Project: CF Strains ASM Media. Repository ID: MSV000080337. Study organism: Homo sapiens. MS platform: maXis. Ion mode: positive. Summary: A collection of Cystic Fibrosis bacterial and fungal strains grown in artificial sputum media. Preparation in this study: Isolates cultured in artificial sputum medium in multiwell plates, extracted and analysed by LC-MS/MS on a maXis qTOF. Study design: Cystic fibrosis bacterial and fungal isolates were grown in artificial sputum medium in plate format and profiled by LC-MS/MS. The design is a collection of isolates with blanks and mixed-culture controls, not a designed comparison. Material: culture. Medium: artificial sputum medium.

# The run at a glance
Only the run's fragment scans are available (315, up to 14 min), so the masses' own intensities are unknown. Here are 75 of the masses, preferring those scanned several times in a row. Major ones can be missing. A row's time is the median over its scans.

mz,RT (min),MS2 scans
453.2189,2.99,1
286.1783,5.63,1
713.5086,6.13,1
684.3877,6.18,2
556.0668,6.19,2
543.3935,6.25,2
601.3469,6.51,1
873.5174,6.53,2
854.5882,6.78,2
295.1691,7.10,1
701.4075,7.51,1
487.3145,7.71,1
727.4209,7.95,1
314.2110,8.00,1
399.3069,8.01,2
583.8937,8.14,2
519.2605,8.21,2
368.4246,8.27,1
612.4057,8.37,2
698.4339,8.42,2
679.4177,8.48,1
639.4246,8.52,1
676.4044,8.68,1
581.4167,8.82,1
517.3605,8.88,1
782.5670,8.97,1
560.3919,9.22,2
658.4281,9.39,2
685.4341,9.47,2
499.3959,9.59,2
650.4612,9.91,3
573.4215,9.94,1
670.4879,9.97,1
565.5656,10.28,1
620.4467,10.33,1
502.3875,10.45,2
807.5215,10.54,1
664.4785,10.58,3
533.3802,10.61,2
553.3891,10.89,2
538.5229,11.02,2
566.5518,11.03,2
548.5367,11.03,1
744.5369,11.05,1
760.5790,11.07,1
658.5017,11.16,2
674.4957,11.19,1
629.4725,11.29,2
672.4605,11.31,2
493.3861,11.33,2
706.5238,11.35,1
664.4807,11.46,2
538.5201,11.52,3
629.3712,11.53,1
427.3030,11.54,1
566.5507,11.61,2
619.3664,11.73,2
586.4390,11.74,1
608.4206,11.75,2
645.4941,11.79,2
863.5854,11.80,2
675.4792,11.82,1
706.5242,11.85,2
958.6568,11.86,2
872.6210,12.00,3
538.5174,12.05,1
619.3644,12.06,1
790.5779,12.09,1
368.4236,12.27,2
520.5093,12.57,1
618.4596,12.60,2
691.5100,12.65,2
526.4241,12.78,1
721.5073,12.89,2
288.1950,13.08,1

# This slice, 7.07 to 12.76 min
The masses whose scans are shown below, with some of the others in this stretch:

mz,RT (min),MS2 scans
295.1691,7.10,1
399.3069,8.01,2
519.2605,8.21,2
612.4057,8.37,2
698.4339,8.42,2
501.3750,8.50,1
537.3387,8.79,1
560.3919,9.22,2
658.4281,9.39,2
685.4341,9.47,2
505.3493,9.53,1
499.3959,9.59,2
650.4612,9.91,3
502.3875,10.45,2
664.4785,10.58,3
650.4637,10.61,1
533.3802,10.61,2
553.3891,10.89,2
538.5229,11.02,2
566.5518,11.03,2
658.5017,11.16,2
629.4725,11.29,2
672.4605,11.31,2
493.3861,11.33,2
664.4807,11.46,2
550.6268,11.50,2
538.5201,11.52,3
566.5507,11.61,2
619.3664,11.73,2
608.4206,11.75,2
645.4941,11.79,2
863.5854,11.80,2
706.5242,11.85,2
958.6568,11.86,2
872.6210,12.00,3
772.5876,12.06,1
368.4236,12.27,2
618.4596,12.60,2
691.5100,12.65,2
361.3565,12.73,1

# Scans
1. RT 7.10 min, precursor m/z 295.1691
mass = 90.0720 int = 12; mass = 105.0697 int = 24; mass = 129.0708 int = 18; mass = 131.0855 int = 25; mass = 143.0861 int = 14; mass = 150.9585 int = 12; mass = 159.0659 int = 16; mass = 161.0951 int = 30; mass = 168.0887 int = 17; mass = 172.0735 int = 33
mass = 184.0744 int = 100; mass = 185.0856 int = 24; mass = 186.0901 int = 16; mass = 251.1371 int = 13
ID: Low-mass fragments fit 143.0861 C11H11+, 131.0855 C10H11+, 129.0708 C10H9+, 105.0697 C8H9+. No confident formula. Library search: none.

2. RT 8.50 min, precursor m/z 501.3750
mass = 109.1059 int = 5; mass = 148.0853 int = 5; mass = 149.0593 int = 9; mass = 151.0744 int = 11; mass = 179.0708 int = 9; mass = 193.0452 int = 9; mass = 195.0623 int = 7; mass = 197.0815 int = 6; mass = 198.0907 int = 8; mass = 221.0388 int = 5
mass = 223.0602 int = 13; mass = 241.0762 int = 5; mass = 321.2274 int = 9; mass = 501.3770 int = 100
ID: No confident formula. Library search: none.

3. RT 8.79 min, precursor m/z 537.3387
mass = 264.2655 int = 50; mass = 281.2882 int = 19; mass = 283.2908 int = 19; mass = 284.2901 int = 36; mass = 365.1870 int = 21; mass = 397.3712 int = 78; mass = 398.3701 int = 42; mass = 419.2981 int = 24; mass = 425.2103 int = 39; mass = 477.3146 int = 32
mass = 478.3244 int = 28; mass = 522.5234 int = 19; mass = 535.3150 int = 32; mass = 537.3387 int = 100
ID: Ion formula probably C28H50NaO8+. The call may need more than this one scan. Much of the strong signal is not assigned to this ion.

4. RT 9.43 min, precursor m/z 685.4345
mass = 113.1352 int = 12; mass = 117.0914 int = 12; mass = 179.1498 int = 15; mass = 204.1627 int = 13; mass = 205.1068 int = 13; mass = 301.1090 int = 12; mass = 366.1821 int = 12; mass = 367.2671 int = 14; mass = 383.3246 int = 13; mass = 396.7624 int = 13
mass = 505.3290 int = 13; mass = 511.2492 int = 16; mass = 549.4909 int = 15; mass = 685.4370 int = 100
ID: Composition C42H63NaO4P+; not identified further. Another ion of the same compound would help confirm this.

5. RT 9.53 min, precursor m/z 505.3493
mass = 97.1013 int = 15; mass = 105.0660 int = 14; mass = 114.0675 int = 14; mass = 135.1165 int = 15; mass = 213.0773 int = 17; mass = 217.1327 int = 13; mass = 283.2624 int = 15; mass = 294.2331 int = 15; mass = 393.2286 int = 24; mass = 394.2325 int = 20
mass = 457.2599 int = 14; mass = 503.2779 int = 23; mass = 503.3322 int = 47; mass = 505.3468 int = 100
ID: Low-mass fragments fit 97.1013 C7H13+. No confident formula. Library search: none.

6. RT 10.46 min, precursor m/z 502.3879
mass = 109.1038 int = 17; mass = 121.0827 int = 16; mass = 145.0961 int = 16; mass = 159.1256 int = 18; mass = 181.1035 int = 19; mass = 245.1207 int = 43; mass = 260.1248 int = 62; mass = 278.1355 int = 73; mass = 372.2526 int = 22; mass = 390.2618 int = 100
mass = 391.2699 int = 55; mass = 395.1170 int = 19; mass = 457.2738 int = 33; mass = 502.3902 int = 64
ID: Low-mass fragments fit 145.0961 C6H13N2O2+. No confident formula. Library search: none.

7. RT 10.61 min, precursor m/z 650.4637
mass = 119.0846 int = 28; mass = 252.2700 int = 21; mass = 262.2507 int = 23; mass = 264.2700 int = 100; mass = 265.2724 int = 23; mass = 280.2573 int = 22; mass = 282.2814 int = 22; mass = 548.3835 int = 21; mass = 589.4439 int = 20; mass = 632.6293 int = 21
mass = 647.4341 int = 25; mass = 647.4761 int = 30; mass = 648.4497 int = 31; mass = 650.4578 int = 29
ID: Formula candidates: C37H64NO8+, score 0.27. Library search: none.

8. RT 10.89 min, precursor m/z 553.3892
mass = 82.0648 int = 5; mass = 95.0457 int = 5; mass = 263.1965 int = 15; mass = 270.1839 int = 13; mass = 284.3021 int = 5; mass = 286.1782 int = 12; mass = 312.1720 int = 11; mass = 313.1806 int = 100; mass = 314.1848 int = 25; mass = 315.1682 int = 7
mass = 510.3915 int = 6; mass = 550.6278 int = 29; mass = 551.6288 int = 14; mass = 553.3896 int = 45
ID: [M+Na]+ of C33H54O5; a weak lead is vitamin e succinate, Cc1c(C)c2c(c(C)c1OC(=O)CCC(=O)O)CCC(C)(CCCC(C)CCCC(C)CCCC(C)C)O2 or something close to it. This scan alone may not settle the call.
Assigned peaks:
  95.0457 C4H8NaO+
  263.1965 C15H28NaO2+
  313.1806 C20H25O3+
  553.3896 precursor

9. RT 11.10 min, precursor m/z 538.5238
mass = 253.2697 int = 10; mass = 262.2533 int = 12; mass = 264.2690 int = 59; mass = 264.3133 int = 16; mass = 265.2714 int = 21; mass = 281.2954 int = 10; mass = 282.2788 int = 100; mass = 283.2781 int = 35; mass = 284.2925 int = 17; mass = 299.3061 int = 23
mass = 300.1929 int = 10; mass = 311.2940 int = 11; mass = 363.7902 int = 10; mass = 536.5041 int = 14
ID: Ion C34H68NO3+, likely [M+H]+ of C34H67NO3; structure open. This scan alone may not settle the call.
Assigned peaks:
  262.2533 C18H32N+
  264.2690 C18H34N+
  282.2788 C18H36NO+
  284.2925 C18H38NO+
  311.2940 C20H39O2+

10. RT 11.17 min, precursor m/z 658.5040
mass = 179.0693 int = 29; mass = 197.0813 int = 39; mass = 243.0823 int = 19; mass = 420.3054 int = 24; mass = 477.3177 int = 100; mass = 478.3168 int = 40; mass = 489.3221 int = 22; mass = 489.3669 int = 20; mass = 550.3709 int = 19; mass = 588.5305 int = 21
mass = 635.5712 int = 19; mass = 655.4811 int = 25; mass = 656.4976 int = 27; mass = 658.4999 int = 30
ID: No confident formula. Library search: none.

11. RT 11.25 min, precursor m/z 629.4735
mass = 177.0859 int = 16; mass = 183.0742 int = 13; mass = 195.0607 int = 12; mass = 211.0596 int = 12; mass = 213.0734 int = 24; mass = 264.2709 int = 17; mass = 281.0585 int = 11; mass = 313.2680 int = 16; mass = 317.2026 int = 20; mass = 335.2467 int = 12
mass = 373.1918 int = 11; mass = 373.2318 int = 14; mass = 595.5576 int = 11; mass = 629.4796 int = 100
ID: Ion formula probably C37H66NaO6+. This scan alone may not settle the call.

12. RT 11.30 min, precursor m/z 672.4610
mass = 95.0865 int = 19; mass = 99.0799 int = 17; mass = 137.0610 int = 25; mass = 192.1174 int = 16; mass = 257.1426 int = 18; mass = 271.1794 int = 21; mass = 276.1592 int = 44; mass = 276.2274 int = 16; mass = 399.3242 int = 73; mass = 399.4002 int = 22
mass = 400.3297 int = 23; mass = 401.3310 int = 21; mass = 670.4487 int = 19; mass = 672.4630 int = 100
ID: Low-mass fragments fit 137.0610 C8H9O2+, 95.0865 C7H11+. No confident formula. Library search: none.

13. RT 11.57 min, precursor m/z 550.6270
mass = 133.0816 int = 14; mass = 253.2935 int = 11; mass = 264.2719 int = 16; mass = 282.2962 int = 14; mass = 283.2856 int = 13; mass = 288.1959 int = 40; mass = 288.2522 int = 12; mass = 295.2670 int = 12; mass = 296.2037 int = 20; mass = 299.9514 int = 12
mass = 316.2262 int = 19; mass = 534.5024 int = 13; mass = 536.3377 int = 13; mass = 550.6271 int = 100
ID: Ion formula probably C38H80N+. This scan alone may not settle the call. Much of the strong signal is not assigned to this ion.

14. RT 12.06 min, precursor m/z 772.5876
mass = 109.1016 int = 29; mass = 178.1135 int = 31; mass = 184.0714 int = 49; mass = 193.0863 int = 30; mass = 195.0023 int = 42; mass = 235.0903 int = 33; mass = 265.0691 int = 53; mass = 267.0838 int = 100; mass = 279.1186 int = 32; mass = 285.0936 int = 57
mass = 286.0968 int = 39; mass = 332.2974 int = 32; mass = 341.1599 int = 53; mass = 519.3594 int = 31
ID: Ion formula probably C43H83NO8P+.

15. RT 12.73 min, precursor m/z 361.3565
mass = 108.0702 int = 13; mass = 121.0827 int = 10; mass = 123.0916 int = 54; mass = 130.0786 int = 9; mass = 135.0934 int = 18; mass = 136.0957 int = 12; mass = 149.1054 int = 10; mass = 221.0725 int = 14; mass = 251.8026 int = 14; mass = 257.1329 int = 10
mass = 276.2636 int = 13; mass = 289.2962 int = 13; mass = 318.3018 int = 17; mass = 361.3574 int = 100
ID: Low-mass fragments fit 136.0957 C5H14NO3+, 123.0916 C7H11N2+. No confident formula. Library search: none.

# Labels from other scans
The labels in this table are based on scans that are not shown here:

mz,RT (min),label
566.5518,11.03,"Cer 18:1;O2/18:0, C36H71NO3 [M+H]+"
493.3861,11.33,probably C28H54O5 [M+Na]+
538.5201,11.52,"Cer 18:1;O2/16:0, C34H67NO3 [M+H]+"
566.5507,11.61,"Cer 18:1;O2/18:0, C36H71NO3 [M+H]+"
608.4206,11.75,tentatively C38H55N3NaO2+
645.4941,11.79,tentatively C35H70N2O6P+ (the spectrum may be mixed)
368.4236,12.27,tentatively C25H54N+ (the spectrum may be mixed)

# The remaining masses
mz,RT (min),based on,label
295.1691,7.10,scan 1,unknown
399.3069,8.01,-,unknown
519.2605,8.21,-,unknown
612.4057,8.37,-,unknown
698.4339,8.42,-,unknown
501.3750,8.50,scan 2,unknown
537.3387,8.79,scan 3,tentatively C28H50NaO8+ (the spectrum may be mixed)
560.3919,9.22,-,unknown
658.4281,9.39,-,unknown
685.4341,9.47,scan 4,probably C42H63NaO4P+
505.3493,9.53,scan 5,unknown
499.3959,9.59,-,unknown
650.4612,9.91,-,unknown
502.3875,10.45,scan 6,unknown
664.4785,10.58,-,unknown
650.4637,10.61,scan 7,unknown
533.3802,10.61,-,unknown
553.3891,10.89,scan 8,"tentatively vitamin e succinate or an isomer, C33H54O5 [M+Na]+"
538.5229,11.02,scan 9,probably C34H67NO3 [M+H]+
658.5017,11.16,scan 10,unknown
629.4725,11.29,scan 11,tentatively C37H66NaO6+
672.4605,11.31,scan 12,unknown
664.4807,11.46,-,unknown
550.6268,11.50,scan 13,tentatively C38H80N+ (the spectrum may be mixed)
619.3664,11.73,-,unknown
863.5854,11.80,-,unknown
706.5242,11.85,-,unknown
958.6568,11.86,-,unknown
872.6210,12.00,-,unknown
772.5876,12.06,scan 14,tentatively C43H83NO8P+
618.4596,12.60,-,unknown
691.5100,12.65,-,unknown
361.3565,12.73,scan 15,unknown